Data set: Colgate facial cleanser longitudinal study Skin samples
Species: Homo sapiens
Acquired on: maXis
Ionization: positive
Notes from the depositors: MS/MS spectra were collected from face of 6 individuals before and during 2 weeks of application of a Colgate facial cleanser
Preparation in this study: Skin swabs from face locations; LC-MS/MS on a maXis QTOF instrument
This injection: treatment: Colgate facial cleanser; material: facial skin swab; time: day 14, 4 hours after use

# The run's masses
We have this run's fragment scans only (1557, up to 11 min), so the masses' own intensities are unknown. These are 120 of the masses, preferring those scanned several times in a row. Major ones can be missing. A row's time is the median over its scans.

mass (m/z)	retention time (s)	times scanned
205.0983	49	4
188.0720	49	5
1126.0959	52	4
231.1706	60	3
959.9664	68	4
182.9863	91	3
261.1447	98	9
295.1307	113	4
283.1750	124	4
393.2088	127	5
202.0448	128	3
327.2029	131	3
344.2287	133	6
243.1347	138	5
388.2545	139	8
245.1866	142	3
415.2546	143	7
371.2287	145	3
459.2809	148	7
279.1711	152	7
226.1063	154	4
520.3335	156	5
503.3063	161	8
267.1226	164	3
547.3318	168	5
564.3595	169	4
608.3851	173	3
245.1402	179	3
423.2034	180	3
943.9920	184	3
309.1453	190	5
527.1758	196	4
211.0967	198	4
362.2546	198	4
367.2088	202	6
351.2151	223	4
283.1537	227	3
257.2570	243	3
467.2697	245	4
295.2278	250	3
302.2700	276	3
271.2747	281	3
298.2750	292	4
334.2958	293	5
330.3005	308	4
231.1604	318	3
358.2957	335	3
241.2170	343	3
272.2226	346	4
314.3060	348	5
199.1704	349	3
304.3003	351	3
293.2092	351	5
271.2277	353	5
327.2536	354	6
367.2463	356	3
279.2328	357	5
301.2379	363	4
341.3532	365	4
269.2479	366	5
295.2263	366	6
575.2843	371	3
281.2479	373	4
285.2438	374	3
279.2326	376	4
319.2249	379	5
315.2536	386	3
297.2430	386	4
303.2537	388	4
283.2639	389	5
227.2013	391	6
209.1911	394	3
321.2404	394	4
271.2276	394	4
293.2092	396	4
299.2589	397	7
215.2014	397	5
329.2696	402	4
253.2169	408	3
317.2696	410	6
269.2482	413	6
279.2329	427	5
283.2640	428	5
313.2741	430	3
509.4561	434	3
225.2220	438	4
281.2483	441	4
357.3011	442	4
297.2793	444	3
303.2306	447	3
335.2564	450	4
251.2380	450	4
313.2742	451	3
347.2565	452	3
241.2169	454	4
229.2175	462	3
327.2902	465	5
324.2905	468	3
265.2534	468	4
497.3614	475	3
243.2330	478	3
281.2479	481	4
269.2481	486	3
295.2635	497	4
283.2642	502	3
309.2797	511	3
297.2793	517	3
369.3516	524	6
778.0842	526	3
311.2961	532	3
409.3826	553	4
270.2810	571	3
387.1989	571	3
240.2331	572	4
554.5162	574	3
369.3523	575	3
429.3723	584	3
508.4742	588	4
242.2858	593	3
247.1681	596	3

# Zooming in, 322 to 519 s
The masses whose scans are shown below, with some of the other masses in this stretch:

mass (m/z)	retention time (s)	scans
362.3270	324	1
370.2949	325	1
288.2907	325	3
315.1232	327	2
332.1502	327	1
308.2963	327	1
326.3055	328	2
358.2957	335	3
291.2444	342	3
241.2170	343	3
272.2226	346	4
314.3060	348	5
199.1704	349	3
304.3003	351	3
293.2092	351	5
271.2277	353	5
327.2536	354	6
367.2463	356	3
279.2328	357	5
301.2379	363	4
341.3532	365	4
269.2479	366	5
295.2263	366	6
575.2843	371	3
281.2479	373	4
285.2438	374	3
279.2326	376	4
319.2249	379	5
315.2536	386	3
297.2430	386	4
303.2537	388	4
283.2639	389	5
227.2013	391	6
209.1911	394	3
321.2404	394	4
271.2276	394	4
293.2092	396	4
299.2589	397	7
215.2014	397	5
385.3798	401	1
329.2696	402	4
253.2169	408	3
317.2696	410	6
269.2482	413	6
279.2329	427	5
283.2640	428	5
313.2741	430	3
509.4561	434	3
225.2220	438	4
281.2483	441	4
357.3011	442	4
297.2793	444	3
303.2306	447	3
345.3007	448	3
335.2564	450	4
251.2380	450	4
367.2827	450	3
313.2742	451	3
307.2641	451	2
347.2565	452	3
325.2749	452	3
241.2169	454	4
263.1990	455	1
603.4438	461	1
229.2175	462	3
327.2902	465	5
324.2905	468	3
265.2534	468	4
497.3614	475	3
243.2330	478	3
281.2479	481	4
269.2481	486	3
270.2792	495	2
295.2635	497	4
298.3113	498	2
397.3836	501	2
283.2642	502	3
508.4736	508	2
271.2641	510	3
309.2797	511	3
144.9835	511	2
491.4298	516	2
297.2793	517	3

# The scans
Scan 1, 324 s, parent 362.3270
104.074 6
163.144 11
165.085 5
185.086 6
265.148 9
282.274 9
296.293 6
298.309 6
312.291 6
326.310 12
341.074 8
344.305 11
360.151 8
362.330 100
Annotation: Precursor loses 2 H2O to 326.310. Ion formula probably C20H44NO4+. A better scan would help confirm this.

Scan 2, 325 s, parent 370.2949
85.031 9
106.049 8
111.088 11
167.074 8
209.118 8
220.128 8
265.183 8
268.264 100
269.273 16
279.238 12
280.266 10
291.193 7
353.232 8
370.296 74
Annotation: Fragment formulas: 280.266 C18H34NO+, 268.264 C17H34NO+. Ion formula probably C21H40NO4+.

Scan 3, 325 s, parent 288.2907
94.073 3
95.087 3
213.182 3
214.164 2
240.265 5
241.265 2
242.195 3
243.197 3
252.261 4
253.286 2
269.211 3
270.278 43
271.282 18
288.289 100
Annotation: Ion formula probably C17H38NO2+.

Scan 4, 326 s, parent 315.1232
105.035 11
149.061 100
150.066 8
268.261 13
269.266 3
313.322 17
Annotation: [M+H]+ of C18H18O5, probably Diethylene glycol dibenzoate, O=C(OCCOCCOC(=O)c1ccccc1)c1ccccc1. A better scan would help confirm this.
Candidates for C18H18O5 [M+H]+, with the chance of each:
  Diethylene glycol dibenzoate, O=C(OCCOCCOC(=O)c1ccccc1)c1ccccc1: 87%
  something else: 13%

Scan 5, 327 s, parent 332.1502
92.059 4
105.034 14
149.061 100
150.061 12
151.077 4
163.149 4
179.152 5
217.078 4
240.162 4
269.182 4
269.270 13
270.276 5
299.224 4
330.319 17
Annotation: Appears at about the same time as scan 4, and together they fit one molecule, C18H18O5, as [M+H]+ there and [M+NH4]+ here. That would make the ion C18H22NO5+.
Candidates for C18H18O5 [M+NH4]+, with the chance of each:
  Diethylene glycol dibenzoate, O=C(OCCOCCOC(=O)c1ccccc1)c1ccccc1: 32%
  something else: 68%

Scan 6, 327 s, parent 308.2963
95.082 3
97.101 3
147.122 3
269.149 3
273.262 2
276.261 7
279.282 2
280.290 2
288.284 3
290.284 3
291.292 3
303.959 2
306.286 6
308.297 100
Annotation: Precursor loses H2O + NH3 to 273.262. Ion formula probably C20H38NO+. A better scan would help confirm this.

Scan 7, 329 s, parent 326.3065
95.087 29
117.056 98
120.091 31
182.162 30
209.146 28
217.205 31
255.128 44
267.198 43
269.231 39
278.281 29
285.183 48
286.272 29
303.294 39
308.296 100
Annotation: Ion formula probably C20H40NO2+.

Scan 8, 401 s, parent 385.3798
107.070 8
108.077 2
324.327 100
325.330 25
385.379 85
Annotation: Likely formula C23H48N2O2 ([M+H]+, ion C23H49N2O2+).
Candidates for C23H48N2O2 [M+H]+, with the chance of each:
  N,N-dimethyl-3-(octadecanoylamino)propan-1-amine oxide, CCCCCCCCCCCCCCCCCC(=O)NCCC[N+](C)(C)[O-]: 49%
  something else: 51%

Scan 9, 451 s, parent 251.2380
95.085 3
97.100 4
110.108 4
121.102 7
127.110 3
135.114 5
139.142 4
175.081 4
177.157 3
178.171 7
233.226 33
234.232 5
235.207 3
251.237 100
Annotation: Fragment formulas: 121.102 C9H13+, 95.085 C7H11+. Ion formula probably C17H31O+.

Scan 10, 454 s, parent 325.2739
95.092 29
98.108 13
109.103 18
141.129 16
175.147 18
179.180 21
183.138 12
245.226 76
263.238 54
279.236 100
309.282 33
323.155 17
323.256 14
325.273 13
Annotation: Assigned ions: 263.238 C18H31O+, 245.226 C18H29+, 183.138 C11H19O2+, 179.180 C13H23+, 141.129 C9H17O+. Ion formula C20H37O3+; adduct and structure open.

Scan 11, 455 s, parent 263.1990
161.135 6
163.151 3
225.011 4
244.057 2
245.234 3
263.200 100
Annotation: Ion formula C15H28NaO2+; adduct and structure open. This ion alone may not settle the call.

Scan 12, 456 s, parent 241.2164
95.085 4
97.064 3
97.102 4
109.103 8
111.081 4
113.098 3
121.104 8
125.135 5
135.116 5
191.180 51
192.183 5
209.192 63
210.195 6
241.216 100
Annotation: Precursor loses CH4O to 209.192. Assigned ions: 209.192 C14H25O+, 191.180 C14H23+, 111.081 C7H11O+, 109.103 C8H13+, 97.102 C7H13+, 95.085 C7H11+. Tentatively the lipid FA 14:1 methyl ester (C15H28O2, [M+H]+).

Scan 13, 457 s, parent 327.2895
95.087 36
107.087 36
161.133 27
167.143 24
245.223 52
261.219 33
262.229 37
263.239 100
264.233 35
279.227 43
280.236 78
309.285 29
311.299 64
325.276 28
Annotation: Fragment formulas: 263.239 C18H31O+, 161.133 C12H17+, 107.087 C8H11+, 95.087 C7H11+. Ion formula probably C20H39O3+. Much of the strong signal is not assigned to this ion.

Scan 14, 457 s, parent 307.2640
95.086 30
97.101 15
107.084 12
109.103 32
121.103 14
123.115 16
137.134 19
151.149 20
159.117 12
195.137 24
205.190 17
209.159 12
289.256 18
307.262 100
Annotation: Precursor loses H2O to 289.256. Small ions: 137.134 C10H17+, 121.103 C9H13+, 109.103 C8H13+, 97.101 C7H13+, 95.086 C7H11+. No formula scored well. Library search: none.

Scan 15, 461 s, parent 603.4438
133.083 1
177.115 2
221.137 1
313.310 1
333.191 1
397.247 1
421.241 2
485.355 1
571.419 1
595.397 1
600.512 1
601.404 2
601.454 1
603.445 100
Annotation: Precursor loses CH4O to 571.419. Ion formula probably C31H64NaO9+. This ion alone may not settle the call.

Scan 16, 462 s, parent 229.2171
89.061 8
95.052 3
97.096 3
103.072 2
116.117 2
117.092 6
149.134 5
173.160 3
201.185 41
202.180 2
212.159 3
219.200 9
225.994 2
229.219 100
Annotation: Fragments: 201.185 C12H25O2+, 149.134 C11H17+, 117.092 C6H13O2+. Tentatively Ethyl dodecanoate, CCCCCCCCCCCC(=O)OCC or a related isomer (C14H28O2, [M+H]+).
Candidates for C14H28O2 [M+H]+, with the chance of each:
  Ethyl dodecanoate, CCCCCCCCCCCC(=O)OCC: 38%
  something else: 62%

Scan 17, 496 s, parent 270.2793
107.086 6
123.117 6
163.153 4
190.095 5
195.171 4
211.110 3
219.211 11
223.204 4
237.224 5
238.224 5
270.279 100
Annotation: Fragment formulas: 123.117 C9H15+, 107.086 C8H11+. Ion formula probably C17H36NO+.

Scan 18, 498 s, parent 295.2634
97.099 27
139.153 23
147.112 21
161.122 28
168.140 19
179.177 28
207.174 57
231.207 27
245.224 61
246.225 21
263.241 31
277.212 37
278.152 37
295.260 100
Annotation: Precursor loses CH4O to 263.241. No formula scored well. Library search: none.

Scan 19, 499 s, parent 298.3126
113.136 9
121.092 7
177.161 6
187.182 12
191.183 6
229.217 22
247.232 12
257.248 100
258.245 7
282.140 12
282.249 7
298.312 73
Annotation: Ion formula probably C19H40NO+. Much of the strong signal is not assigned to this ion.

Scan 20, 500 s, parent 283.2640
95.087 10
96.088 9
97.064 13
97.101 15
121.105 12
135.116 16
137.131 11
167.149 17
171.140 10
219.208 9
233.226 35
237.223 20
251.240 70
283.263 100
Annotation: Precursor loses CH4O to 251.240, C2H6O to 237.223. Peaks explained: 251.240 C17H31O+, 233.226 C17H29+. Probably FA 17:1 methyl ester, C18H34O2, as [M+H]+.

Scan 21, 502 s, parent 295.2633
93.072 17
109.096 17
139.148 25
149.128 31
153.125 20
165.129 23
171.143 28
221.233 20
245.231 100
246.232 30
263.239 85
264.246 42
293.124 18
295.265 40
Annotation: Precursor loses CH4O to 263.239. Peaks explained: 263.239 C18H31O+, 165.129 C11H17O+, 139.148 C10H19+. Ion formula C19H35O2+; adduct and structure open. Much of the strong signal is not assigned to this ion.

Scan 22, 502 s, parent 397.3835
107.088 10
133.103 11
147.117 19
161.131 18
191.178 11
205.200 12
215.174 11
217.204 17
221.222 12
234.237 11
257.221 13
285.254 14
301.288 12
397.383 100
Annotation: Ion formula C29H49+; adduct and structure open. A better scan would help confirm this.

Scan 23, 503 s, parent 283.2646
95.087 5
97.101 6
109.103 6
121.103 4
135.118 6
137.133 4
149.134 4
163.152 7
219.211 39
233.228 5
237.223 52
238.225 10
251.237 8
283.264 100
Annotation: Fragment formulas: 251.237 C17H31O+, 237.223 C16H29O+, 219.211 C16H27+, 135.118 C10H15+. Likely formula C18H34O2 ([M+H]+, ion C18H35O2+). Likely class: Fatty Acyls.

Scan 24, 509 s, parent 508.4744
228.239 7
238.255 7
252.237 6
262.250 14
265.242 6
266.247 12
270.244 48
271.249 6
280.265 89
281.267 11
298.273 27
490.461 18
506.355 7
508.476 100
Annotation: Fragments: 280.265 C18H34NO+, 270.244 C16H32NO2+, 238.255 C16H32N+. Tentatively the lipid Cer 32:2;O2 (C32H61NO3, [M+H]+).

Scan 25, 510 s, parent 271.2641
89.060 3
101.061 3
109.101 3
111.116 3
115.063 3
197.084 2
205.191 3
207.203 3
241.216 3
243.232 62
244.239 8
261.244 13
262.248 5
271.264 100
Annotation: Fragments: 243.232 C15H31O2+, 109.101 C8H13+, 101.061 C5H9O2+. Likely formula C17H34O2 ([M+H]+, ion C17H35O2+).

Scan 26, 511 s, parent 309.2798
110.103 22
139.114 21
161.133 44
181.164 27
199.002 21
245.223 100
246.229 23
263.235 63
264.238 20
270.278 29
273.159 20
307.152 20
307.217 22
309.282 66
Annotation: Fragments: 161.133 C12H17+, 139.114 C9H15O+. Ion formula probably C20H37O2+. Much of the strong signal is not assigned to this ion.

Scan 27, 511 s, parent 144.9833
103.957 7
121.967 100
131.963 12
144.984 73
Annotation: Likely chromium adduct ion: CrC2H7NO3+.

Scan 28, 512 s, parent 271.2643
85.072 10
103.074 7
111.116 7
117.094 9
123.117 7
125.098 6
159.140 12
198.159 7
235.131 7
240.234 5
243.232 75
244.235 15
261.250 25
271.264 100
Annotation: Tentatively Ethyl pentadecanoate, CCCCCCCCCCCCCCC(=O)OCC or a related isomer (C17H34O2, [M+H]+). Likely class: Fatty Acyls. A better scan would help confirm this.

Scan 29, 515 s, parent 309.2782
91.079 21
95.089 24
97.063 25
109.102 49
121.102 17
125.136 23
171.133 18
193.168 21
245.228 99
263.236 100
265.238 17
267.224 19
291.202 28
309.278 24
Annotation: Fragment formulas: 245.228 C18H29+, 121.102 C9H13+, 109.102 C8H13+. Ion formula C20H37O2+; adduct and structure open.

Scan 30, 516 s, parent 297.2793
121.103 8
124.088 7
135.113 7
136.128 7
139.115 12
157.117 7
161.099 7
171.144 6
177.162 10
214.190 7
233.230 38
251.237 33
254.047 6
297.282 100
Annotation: Fragments: 251.237 C17H31O+, 121.103 C9H13+. Ion formula probably C19H37O2+.

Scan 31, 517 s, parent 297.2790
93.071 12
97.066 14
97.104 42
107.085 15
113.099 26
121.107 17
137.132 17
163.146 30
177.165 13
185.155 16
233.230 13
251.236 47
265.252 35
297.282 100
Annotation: Assigned ions: 265.252 C18H33O+, 137.132 C10H17+. Ion formula C19H37O2+; adduct and structure open.

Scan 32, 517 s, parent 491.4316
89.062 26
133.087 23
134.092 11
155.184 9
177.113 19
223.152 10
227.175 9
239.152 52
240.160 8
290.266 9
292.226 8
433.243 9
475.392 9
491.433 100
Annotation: Ion formula C28H59O6+; adduct and structure open. A better scan would help confirm this.

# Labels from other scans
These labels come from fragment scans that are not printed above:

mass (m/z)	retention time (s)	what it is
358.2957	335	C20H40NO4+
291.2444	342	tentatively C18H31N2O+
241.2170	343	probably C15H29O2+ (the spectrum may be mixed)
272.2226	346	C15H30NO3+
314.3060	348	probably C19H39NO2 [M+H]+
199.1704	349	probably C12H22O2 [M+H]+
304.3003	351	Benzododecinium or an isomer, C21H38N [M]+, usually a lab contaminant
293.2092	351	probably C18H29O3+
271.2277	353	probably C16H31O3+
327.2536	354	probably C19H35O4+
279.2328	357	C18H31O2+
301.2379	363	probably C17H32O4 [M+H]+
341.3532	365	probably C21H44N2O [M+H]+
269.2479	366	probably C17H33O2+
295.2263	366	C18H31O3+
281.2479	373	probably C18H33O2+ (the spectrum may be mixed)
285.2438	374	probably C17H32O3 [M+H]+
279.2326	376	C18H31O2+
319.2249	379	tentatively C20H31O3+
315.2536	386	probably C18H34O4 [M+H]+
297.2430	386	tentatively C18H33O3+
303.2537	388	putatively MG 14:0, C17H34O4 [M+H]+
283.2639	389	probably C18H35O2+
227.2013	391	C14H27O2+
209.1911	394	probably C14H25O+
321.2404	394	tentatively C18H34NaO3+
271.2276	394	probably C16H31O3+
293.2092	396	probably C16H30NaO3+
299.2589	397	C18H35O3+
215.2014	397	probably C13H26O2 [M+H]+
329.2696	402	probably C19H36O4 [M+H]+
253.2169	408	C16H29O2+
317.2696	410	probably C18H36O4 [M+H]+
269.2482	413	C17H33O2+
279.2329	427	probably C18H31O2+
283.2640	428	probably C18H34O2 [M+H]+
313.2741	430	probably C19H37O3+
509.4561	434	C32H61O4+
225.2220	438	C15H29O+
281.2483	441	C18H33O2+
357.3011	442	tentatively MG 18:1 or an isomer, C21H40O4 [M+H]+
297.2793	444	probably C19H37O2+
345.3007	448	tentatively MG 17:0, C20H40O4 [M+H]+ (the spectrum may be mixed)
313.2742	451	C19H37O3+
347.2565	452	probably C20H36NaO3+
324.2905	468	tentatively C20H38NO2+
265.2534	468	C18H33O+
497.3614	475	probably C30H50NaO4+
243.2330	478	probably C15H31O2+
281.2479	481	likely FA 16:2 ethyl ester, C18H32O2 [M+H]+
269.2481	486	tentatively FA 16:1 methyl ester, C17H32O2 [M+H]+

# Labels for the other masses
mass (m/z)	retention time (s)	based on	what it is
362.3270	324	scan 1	tentatively C20H44NO4+
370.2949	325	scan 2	tentatively C21H40NO4+
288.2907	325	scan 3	tentatively C17H38NO2+
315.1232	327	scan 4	likely Diethylene glycol dibenzoate, C18H18O5 [M+H]+, usually a lab contaminant
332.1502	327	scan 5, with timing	probably [M+NH4]+ of the molecule that gives 315.1232 (likely Diethylene glycol dibenzoate), usually a lab contaminant
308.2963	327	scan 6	tentatively C20H38NO+
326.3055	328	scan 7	tentatively C20H40NO2+
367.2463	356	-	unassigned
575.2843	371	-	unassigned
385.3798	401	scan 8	probably C23H48N2O2 [M+H]+
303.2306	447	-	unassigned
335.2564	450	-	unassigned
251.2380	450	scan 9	tentatively C17H31O+
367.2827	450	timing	probably [M+Na]+ of the molecule that gives 345.3007 (tentatively MG 17:0)
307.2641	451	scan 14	unassigned
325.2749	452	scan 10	probably C20H37O3+
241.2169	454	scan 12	tentatively FA 14:1 methyl ester, C15H28O2 [M+H]+
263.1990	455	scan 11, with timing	probably [M+Na]+ of the molecule that gives 241.2169 (tentatively FA 14:1 methyl ester)
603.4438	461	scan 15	tentatively C31H64NaO9+
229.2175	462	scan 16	tentatively Ethyl dodecanoate or an isomer, C14H28O2 [M+H]+
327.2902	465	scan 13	tentatively C20H39O3+ (the spectrum may be mixed)
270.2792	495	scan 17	tentatively C17H36NO+
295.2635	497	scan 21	probably C19H35O2+ (the spectrum may be mixed)
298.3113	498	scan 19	tentatively C19H40NO+ (the spectrum may be mixed)
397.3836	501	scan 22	probably C29H49+
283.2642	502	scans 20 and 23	likely FA 17:1 methyl ester, C18H34O2 [M+H]+
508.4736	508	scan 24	tentatively Cer 32:2;O2, C32H61NO3 [M+H]+
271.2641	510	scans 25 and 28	tentatively Ethyl pentadecanoate or an isomer, C17H34O2 [M+H]+
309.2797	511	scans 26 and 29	tentatively C20H37O2+ (the spectrum may be mixed)
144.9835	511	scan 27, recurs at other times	probably a chromium adduct ion (perhaps background, or a peak's tail)
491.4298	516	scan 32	probably C28H59O6+
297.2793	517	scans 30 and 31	tentatively C19H37O2+

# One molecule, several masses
- At 327 s, 2 masses probably come from one molecule, likely Diethylene glycol dibenzoate (C18H18O5), usually a lab contaminant: 315.1232 [M+H]+ and 332.1502 [M+NH4]+.
- At 448 s, 2 masses probably come from one molecule, tentatively MG 17:0 (C20H40O4): 345.3007 [M+H]+ and 367.2827 [M+Na]+.
- At 454 s, 2 masses probably come from one molecule, tentatively FA 14:1 methyl ester (C15H28O2): 241.2169 [M+H]+ and 263.1990 [M+Na]+.